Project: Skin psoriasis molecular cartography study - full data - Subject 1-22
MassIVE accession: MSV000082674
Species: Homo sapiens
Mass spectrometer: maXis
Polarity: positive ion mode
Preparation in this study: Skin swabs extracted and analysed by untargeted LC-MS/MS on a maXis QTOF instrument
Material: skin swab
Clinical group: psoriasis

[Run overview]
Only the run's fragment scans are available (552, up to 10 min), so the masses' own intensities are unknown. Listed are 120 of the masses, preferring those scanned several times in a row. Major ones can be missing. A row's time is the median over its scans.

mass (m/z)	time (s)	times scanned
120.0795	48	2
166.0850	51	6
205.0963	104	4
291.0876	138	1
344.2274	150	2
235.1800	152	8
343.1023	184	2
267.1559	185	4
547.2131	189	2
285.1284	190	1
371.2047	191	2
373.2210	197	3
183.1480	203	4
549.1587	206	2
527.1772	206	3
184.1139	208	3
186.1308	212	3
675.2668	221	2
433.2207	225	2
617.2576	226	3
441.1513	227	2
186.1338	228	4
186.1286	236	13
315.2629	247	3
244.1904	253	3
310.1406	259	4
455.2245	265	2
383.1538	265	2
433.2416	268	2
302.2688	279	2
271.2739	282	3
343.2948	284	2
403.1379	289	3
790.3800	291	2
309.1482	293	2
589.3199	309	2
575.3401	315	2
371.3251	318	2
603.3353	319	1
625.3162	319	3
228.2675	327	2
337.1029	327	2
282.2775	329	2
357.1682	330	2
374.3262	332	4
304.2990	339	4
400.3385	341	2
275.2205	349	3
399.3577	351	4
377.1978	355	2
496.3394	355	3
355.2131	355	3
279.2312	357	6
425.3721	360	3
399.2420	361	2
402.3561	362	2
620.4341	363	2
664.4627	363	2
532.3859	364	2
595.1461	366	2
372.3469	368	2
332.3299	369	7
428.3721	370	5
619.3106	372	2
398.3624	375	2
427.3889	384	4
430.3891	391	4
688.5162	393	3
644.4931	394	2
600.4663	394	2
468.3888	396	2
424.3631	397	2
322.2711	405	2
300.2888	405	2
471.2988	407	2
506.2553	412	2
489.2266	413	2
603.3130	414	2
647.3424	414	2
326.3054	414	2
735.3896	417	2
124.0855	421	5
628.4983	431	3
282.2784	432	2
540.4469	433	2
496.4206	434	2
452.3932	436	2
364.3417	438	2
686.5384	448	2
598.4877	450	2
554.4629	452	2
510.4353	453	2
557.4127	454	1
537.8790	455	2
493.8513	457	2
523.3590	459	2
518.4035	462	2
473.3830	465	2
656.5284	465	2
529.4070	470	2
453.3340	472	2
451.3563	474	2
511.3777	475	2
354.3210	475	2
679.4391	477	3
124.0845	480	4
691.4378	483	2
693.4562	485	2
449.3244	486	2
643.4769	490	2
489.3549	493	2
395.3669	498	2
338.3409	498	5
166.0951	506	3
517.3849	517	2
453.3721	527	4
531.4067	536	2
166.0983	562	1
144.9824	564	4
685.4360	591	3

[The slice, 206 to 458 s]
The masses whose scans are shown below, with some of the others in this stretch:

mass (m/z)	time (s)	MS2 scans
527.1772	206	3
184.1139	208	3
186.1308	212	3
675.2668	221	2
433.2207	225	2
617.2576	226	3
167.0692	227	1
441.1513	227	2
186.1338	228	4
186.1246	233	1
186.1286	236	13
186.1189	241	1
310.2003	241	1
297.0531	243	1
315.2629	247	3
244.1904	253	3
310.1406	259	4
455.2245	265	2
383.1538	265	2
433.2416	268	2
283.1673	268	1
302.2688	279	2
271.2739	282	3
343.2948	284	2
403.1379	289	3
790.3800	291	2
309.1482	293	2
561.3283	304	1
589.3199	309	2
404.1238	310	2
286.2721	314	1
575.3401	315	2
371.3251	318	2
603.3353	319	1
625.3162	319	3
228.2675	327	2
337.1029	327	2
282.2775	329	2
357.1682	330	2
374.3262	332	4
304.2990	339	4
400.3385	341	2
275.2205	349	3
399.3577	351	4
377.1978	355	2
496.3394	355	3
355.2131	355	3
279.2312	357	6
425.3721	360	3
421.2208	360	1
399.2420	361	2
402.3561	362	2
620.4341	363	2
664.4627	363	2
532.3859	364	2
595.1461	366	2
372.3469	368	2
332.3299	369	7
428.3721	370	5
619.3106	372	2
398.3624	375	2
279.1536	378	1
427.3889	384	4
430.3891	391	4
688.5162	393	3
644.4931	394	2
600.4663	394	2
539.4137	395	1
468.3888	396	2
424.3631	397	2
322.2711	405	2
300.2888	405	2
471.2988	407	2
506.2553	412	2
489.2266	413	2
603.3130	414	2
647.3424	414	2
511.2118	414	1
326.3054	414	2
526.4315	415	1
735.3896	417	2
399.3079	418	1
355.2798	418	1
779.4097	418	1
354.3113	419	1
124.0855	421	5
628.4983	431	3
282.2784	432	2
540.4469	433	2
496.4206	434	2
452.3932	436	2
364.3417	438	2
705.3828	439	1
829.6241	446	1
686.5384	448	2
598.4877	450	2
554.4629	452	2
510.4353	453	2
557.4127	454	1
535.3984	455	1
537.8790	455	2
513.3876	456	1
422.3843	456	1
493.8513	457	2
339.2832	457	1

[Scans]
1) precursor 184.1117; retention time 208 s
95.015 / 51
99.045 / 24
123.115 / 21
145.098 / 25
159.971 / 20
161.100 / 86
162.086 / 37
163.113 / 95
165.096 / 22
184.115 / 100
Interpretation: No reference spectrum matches. Formula: undetermined.

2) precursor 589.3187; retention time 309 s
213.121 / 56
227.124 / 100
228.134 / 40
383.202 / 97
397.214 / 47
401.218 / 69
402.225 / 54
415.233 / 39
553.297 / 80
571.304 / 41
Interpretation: The ion is C29H49O12+. This scan alone may not settle the call. Much of the strong signal is not assigned to this ion.

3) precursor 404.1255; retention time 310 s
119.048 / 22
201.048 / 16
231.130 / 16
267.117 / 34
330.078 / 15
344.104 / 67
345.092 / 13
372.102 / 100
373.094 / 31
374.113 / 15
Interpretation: Tentative composition C21H23ClNO5+. Confidence 0.68.
Peak assignments:
m/z 119.048 C8H7O+
m/z 201.048 C13H10Cl+
m/z 344.104 C19H19ClNO3+
m/z 372.102 C20H19ClNO4+
m/z 374.113 C20H21ClNO4+

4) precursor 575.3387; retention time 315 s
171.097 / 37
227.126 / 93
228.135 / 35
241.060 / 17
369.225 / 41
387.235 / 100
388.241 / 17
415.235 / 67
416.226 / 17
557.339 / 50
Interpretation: Tentative composition C29H51O11+.
Peak assignments:
m/z 227.126 C12H19O4+
m/z 369.225 C20H33O6+
m/z 387.235 C20H35O7+
m/z 415.235 C21H35O8+

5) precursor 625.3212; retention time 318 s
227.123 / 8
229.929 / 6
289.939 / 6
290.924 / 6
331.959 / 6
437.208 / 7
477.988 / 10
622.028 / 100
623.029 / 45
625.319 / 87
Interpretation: Tentative composition C30H50NaO12+. This scan alone may not settle the call. Much of the strong signal is not assigned to this ion.

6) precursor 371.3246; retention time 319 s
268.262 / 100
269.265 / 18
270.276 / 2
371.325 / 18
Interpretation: Tentative composition C21H43N2O3+. Confidence 0.77.
Peak assignments:
m/z 268.262 C17H34NO+
m/z 371.325 C21H43N2O3+ precursor

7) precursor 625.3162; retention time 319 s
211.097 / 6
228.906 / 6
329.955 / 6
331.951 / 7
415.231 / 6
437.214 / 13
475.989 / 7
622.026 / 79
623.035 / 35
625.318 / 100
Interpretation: Tentative composition C30H50NaO12+. This scan alone may not settle the call. Much of the strong signal is not assigned to this ion.

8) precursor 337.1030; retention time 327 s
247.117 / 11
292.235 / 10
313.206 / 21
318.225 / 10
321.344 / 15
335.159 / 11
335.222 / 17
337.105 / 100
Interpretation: Tentative composition C18H18NaO5+. This ion alone may not settle the call.

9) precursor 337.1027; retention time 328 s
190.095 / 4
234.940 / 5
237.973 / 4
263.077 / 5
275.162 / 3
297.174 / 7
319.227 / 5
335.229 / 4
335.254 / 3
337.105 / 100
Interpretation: Tentative composition C18H18NaO5+. This ion alone may not settle the call.

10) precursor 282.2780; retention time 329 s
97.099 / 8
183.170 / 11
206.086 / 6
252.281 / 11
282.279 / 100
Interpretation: The ion is C18H36NO+.

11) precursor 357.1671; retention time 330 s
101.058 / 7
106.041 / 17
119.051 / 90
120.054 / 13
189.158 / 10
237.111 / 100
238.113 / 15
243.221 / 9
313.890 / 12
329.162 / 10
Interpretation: Tentative composition C21H25O5+. This scan alone may not settle the call. Much of the strong signal is not assigned to this ion.

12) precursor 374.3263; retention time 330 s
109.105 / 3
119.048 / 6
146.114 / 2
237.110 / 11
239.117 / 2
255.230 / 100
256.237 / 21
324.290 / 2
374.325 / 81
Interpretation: Tentatively bis(2-hydroxyethyl)-methyl-(2-tetradecanoyloxyethyl)azanium, CCCCCCCCCCCCCC(=O)OCC[N+](C)(CCO)CCO or a related isomer (C21H44NO4, [M]+). Confidence 0.57.
Peak assignments:
m/z 119.048 C8H7O+
m/z 255.230 C16H31O2+
m/z 374.325 C21H44NO4+ precursor

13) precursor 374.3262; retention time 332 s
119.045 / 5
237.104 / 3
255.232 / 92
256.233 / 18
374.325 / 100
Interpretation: Tentative composition C21H44NO4+. This scan alone may not settle the call. Confidence 0.88.
Peak assignments:
m/z 255.232 C16H31O2+
m/z 374.325 C21H44NO4+ precursor

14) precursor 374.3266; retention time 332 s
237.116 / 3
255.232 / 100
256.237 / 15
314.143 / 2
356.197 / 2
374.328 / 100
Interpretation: Tentative composition C21H44NO4+. This scan alone may not settle the call. Confidence 0.88.
Peak assignments:
m/z 255.232 C16H31O2+
m/z 374.328 C21H44NO4+ precursor

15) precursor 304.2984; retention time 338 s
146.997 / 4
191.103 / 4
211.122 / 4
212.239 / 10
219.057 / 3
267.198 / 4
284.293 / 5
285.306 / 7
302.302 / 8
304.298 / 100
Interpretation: Tentatively Benzododecinium, CCCCCCCCCCCC[N+](C)(C)Cc1ccccc1 or a related isomer (C21H38N, [M]+).

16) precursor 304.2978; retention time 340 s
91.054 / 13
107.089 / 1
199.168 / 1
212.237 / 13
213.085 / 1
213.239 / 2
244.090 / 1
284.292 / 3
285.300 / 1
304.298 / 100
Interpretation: The ion is C21H38N+. This scan alone may not settle the call. Confidence 0.95.
Peak assignments:
m/z 91.054 C7H7+
m/z 212.237 C14H30N+
m/z 304.298 C21H38N+ precursor

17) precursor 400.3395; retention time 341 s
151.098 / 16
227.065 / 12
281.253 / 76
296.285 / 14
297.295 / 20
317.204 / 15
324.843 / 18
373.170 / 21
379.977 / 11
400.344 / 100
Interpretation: Tentative composition C23H46NO4+. This scan alone may not settle the call. Much of the strong signal is not assigned to this ion.

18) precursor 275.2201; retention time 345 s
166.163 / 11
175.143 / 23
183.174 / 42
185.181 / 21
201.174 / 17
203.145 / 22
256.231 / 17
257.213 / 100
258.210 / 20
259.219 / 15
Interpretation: Tentative composition C15H31O4+.

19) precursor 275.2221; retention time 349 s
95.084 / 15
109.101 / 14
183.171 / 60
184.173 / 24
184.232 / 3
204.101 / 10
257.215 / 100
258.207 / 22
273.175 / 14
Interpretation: The ion is C15H31O4+. This scan alone may not settle the call. Much of the strong signal is not assigned to this ion.

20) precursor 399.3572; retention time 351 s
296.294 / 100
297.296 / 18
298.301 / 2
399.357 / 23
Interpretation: [M+H]+ of C23H46N2O3; probably pendecamaine, CCCCCCCCCCCCCCCC(=O)NCCC[N+](C)(C)CC(=O)[O-] or a near isomer. Confidence 0.80. Likely class: Carboxylic acids and derivatives.
Peak assignments:
m/z 296.294 C19H38NO+
m/z 399.357 C23H47N2O3+ precursor

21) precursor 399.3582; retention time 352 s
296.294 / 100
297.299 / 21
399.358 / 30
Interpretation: [M+H]+ of C23H46N2O3; probably pendecamaine, CCCCCCCCCCCCCCCC(=O)NCCC[N+](C)(C)CC(=O)[O-] or a near isomer. Confidence 0.80.
Peak assignments:
m/z 296.294 C19H38NO+
m/z 399.358 C23H47N2O3+ precursor

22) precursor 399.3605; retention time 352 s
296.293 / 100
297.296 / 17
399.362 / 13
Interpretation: [M+H]+ of C23H46N2O3; probably pendecamaine, CCCCCCCCCCCCCCCC(=O)NCCC[N+](C)(C)CC(=O)[O-] or a near isomer. Confidence 0.80.
Peak assignments:
m/z 296.293 C19H38NO+
m/z 399.362 C23H47N2O3+ precursor

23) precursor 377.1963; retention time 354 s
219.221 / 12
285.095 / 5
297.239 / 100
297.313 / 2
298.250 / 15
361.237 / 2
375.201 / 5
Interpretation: Likely formula C16H34O6S ([M+Na]+, ion C16H34NaO6S+). This scan alone may not settle the call. Confidence 0.73.
Ranked candidates for C16H34O6S [M+Na]+:
0.32 2-(2-dodecoxyethoxy)ethyl hydrogen sulfate, CCCCCCCCCCCCOCCOCCOS(=O)(=O)O
0.68 not listed
Peak assignments:
m/z 297.239 C16H34NaO3+

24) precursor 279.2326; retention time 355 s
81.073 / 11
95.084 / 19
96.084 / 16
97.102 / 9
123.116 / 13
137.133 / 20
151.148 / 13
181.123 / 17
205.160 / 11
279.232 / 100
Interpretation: The ion is C18H31O2+.

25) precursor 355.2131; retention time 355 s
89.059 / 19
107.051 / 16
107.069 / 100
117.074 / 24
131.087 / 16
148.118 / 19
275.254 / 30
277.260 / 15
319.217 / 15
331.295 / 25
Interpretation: Elutes with scan 23, and the two masses fit one molecule, C16H34O6S, as [M+Na]+ there and [M+H]+ here. That would make the ion C16H35O6S+.

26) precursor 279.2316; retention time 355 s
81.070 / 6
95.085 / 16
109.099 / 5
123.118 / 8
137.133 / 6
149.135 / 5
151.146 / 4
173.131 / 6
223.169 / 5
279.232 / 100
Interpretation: The ion is C18H31O2+. Confidence 1.00.
Peak assignments:
m/z 81.070 C6H9+
m/z 95.085 C7H11+
m/z 137.133 C10H17+
m/z 223.169 C14H23O2+
m/z 279.232 C18H31O2+ precursor

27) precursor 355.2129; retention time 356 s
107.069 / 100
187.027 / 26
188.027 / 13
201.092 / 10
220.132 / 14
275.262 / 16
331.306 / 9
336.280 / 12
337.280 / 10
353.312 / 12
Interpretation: Elutes with scan 23, and the two masses fit one molecule, C16H34O6S, as [M+Na]+ there and [M+H]+ here. Tentatively 2-(2-dodecoxyethoxy)ethyl hydrogen sulfate, CCCCCCCCCCCCOCCOCCOS(=O)(=O)O or a related isomer (C16H34O6S, [M+H]+). This scan alone may not settle the call. Confidence 0.69.
Peak assignments:
m/z 107.069 C4H11O3+
m/z 187.027 C4H11O6S+

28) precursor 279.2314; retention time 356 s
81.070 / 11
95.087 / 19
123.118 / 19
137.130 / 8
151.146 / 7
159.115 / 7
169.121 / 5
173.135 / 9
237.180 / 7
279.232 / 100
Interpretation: The ion is C18H31O2+. This scan alone may not settle the call.

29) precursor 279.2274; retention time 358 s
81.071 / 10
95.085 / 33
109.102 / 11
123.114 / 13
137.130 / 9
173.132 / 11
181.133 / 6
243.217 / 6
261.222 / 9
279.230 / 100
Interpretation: Tentative composition C16H32NaO2+. This scan alone may not settle the call.

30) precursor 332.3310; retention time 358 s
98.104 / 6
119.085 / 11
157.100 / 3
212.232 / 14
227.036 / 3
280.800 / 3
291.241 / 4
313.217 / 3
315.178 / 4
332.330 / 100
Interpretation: The ion is C23H42N+. This scan alone may not settle the call.

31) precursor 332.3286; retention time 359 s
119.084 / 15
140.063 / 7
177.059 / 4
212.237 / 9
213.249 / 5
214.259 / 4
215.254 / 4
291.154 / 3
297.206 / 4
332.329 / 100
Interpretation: The ion is C23H42N+. This scan alone may not settle the call.

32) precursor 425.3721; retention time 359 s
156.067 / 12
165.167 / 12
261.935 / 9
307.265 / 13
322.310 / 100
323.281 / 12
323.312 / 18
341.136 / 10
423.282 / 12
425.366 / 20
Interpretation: Tentatively CCCCCCCCC=CCCCCCCCC(=O)NCCC[N+](C)(C)CC(=O)[O-] or a related isomer (C25H48N2O3, [M+H]+). Confidence 0.56.
Peak assignments:
m/z 307.265 C20H35O2+
m/z 322.310 C21H40NO+

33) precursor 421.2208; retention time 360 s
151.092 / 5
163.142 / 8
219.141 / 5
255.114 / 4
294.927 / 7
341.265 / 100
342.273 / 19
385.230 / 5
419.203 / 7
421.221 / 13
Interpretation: [M+Na]+ of C18H38O7S; probably 2-[2-(2-dodecoxyethoxy)ethoxy]ethyl hydrogen sulfate, CCCCCCCCCCCCOCCOCCOCCOS(=O)(=O)O or a near isomer. Confidence 0.70.
Peak assignments:
m/z 219.141 C11H23O2S+
m/z 341.265 C18H38NaO4+
m/z 421.221 C18H38NaO7S+ precursor

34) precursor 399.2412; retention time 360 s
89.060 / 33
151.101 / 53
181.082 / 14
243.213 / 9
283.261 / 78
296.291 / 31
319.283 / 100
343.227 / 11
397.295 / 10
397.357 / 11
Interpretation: Appears at about the same time as scan 33, and together they fit one molecule, C18H38O7S, as [M+Na]+ there and [M+H]+ here. Tentatively 2-[2-(2-dodecoxyethoxy)ethoxy]ethyl hydrogen sulfate, CCCCCCCCCCCCOCCOCCOCCOS(=O)(=O)O or a related isomer (C18H38O7S, [M+H]+). Much of the strong signal is not assigned to this ion.

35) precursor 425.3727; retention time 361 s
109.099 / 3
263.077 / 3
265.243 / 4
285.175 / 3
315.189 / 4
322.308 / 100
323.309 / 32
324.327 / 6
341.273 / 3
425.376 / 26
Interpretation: Tentatively CCCCCCCCC=CCCCCCCCC(=O)NCCC[N+](C)(C)CC(=O)[O-] or a related isomer (C25H48N2O3, [M+H]+). This scan alone may not settle the call. Confidence 0.52.
Peak assignments:
m/z 322.308 C21H40NO+
m/z 324.327 C21H42NO+
m/z 425.376 C25H49N2O3+ precursor

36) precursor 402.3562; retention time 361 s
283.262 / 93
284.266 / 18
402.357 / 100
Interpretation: [M]+ of C23H48NO4; probably 2-hexadecanoyloxyethyl-bis(2-hydroxyethyl)-methylazanium, CCCCCCCCCCCCCCCC(=O)OCC[N+](C)(CCO)CCO or a near isomer. Confidence 0.70.
Peak assignments:
m/z 283.262 C18H35O2+
m/z 402.357 C23H48NO4+ precursor

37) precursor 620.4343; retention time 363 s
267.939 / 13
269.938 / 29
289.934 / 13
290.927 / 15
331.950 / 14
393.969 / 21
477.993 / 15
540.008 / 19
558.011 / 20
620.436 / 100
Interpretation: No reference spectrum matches. Formula: undetermined.

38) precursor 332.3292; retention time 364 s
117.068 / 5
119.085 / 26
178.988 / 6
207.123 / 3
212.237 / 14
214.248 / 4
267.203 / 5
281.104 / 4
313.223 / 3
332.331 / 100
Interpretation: Tentatively Benzyl-dimethyl-tetradecylammonium, CCCCCCCCCCCCCC[N+](C)(C)Cc1ccccc1 or a related isomer (C23H42N, [M]+). This scan alone may not settle the call. Confidence 0.56.
Peak assignments:
m/z 119.085 C9H11+
m/z 212.237 C14H30N+
m/z 332.331 C23H42N+ precursor

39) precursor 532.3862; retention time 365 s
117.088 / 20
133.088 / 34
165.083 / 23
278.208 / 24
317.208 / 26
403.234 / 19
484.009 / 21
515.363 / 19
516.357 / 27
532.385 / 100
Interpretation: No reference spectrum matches. Formula: undetermined.

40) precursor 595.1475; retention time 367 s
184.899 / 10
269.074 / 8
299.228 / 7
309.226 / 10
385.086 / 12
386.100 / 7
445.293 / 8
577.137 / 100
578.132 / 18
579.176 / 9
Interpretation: Tentative composition C30H27O13+. This scan alone may not settle the call. Confidence 0.78.
Peak assignments:
m/z 577.137 C30H25O12+

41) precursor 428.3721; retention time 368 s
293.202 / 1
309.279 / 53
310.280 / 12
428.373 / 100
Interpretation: The ion is C25H50NO4+. This scan alone may not settle the call. Confidence 0.97.
Ranked candidates for C25H50NO4 [M]+:
0.10 CCCCCCCCC=CCCCCCCCC(=O)OCC[N+](C)(CCO)CCO
0.05 CCCCCCCCCCCCCCCC(CC(=O)OCC[N+](C)(C)C)OC(C)=O (in silico)
0.85 not listed
Peak assignments:
m/z 309.279 C20H37O2+
m/z 428.373 C25H50NO4+ precursor

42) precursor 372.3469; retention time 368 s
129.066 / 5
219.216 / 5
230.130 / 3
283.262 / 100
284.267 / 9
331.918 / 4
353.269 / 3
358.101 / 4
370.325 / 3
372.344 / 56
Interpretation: The ion is C22H46NO3+. This scan alone may not settle the call. Confidence 0.97.
Peak assignments:
m/z 283.262 C18H35O2+
m/z 372.344 C22H46NO3+ precursor

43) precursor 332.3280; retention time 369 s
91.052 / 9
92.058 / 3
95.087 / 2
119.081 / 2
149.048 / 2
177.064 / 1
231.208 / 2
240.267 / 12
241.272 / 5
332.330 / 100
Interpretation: The ion is C23H42N+. This scan alone may not settle the call.

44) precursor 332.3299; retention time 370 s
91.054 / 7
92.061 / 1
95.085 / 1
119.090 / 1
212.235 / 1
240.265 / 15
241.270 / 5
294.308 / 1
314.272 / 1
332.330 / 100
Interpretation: The ion is C23H42N+. This scan alone may not settle the call.

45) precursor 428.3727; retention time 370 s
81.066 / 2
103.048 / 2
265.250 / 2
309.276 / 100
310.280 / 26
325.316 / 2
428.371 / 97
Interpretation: The ion is C25H50NO4+. This scan alone may not settle the call. Confidence 0.97.
Ranked candidates for C25H50NO4 [M]+:
0.10 CCCCCCCCC=CCCCCCCCC(=O)OCC[N+](C)(CCO)CCO
0.05 CCCCCCCCCCCCCCCC(CC(=O)OCC[N+](C)(C)C)OC(C)=O (in silico)
0.85 not listed
Peak assignments:
m/z 309.276 C20H37O2+
m/z 428.371 C25H50NO4+ precursor

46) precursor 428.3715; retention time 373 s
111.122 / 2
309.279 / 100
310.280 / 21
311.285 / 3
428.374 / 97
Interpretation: The ion is C25H50NO4+. This scan alone may not settle the call. Confidence 0.96.
Peak assignments:
m/z 309.279 C20H37O2+
m/z 428.374 C25H50NO4+ precursor

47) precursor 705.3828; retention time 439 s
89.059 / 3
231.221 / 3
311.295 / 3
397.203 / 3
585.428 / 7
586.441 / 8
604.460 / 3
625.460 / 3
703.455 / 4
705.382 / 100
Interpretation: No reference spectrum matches. Formula: undetermined. By mass alone: 89.059 C4H9O2+. Often a marker: 89.059 (polyethylene glycol unit); isomers are possible.

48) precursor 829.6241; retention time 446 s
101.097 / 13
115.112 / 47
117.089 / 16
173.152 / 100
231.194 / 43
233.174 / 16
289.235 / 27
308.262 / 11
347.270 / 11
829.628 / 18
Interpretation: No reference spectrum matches. Formula: undetermined. By mass alone: 101.097 C6H13O+.

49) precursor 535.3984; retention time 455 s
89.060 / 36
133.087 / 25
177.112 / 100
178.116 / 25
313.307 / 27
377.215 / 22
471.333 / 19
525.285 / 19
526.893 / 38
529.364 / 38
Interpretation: Tentative composition C32H55O6+. Much of the strong signal is not assigned to this ion.

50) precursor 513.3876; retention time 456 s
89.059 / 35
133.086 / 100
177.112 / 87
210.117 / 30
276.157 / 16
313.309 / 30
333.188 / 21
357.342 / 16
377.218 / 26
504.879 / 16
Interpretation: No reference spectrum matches. Formula: undetermined. By mass alone: 89.059 C4H9O2+. Often a marker: 89.059 (polyethylene glycol unit); isomers are possible.

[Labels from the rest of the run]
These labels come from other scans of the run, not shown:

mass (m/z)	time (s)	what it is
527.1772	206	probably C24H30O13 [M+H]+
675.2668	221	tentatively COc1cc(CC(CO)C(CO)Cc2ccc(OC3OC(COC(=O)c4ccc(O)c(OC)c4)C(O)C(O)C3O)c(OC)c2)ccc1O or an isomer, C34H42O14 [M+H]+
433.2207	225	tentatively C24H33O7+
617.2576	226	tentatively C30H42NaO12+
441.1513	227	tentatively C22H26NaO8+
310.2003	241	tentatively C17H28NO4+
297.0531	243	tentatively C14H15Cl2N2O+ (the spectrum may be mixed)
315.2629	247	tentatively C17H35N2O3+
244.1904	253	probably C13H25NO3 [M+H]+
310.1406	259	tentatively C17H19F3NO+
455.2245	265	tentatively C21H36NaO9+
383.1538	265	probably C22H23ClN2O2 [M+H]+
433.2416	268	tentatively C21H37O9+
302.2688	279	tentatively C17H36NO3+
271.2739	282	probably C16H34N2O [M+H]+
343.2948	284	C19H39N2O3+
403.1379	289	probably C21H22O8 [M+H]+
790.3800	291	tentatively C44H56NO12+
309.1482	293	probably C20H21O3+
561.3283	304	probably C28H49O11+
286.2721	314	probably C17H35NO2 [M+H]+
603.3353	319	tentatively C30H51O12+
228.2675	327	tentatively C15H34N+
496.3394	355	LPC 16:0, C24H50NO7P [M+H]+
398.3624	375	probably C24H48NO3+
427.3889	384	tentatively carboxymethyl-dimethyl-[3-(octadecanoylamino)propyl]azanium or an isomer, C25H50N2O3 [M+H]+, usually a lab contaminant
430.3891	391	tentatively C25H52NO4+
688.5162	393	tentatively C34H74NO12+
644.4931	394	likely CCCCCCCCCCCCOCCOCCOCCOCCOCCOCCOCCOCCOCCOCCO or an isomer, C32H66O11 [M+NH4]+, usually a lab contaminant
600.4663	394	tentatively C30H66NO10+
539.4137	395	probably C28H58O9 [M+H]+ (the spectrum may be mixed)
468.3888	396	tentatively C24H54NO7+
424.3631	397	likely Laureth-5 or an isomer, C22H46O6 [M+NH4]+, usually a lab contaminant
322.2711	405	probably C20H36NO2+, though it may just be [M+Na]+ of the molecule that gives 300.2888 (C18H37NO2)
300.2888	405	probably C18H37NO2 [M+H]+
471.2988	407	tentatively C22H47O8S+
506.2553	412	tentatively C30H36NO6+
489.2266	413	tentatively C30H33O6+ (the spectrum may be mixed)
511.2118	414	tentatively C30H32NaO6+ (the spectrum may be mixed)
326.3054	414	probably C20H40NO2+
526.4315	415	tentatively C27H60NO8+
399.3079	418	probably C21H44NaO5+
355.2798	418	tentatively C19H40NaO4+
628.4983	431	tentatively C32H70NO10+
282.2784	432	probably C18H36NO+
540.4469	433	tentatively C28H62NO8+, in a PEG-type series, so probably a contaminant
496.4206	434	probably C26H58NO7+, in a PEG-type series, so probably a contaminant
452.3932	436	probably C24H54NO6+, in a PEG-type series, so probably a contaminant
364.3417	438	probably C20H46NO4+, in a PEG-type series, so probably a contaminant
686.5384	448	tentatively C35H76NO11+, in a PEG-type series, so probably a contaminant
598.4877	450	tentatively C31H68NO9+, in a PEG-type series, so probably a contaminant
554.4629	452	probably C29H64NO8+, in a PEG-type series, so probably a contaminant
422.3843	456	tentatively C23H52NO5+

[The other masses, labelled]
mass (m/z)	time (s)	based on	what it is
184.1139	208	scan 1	unknown
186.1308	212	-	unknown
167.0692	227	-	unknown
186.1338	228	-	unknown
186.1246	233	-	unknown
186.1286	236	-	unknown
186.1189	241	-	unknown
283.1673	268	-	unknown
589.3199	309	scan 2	probably C29H49O12+ (the spectrum may be mixed)
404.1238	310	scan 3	tentatively C21H23ClNO5+
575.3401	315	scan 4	tentatively C29H51O11+
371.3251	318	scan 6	tentatively C21H43N2O3+
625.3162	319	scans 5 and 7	tentatively C30H50NaO12+ (the spectrum may be mixed)
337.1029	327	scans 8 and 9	tentatively C18H18NaO5+
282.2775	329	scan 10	probably C18H36NO+
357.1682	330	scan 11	tentatively C21H25O5+ (the spectrum may be mixed)
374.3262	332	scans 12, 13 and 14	tentatively bis(2-hydroxyethyl)-methyl-(2-tetradecanoyloxyethyl)azanium or an isomer, C21H44NO4 [M]+, usually a lab contaminant
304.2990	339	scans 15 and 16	tentatively Benzododecinium or an isomer, C21H38N [M]+, usually a lab contaminant
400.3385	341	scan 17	tentatively C23H46NO4+ (the spectrum may be mixed)
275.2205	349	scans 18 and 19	tentatively C15H31O4+
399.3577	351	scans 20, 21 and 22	likely pendecamaine or an isomer, C23H46N2O3 [M+H]+, usually a lab contaminant
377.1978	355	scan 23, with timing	probably [M+Na]+ of the molecule that gives 355.2131 (tentatively 2-(2-dodecoxyethoxy)ethyl hydrogen sulfate or an isomer), usually a lab contaminant
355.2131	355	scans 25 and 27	tentatively 2-(2-dodecoxyethoxy)ethyl hydrogen sulfate or an isomer, C16H34O6S [M+H]+, usually a lab contaminant
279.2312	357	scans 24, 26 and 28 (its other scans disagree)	probably C18H31O2+
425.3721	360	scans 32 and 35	tentatively CCCCCCCCC=CCCCCCCCC(=O)NCCC[N+](C)(C)CC(=O)[O-] or an isomer, C25H48N2O3 [M+H]+, usually a lab contaminant
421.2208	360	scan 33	likely 2-[2-(2-dodecoxyethoxy)ethoxy]ethyl hydrogen sulfate or an isomer, C18H38O7S [M+Na]+, usually a lab contaminant
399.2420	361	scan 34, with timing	probably [M+H]+ of the molecule that gives 421.2208 (C18H38O7S), usually a lab contaminant
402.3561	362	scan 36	likely 2-hexadecanoyloxyethyl-bis(2-hydroxyethyl)-methylazanium or an isomer, C23H48NO4 [M]+, usually a lab contaminant
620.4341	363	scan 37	unknown
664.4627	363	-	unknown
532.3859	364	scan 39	unknown
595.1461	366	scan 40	tentatively C30H27O13+
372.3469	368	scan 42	probably C22H46NO3+
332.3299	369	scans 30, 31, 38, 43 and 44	tentatively Benzyl-dimethyl-tetradecylammonium or an isomer, C23H42N [M]+, usually a lab contaminant
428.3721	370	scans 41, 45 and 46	probably C25H50NO4+
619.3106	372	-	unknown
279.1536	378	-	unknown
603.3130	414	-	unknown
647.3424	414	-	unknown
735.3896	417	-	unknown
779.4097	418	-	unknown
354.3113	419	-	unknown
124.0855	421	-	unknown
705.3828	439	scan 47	unknown
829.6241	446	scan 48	unknown
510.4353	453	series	likely an ethoxylated polymer, one of a series with steps of C2H4O
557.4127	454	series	likely an ethoxylated polymer, one of a series with steps of C2H4O
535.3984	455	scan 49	tentatively C32H55O6+ (the spectrum may be mixed), in a PEG-type series, so probably a contaminant
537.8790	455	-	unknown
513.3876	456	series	likely an ethoxylated polymer, one of a series with steps of C2H4O
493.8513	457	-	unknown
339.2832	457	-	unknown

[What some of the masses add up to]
- At 355 s, 2 masses probably come from one molecule, tentatively 2-(2-dodecoxyethoxy)ethyl hydrogen sulfate or an isomer (C16H34O6S), usually a lab contaminant: 355.2131 [M+H]+ and 377.1978 [M+Na]+.
- At 360 s, 2 masses probably come from one molecule, likely 2-[2-(2-dodecoxyethoxy)ethoxy]ethyl hydrogen sulfate or an isomer (C18H38O7S), usually a lab contaminant: 421.2208 [M+Na]+ and 399.2420 [M+H]+.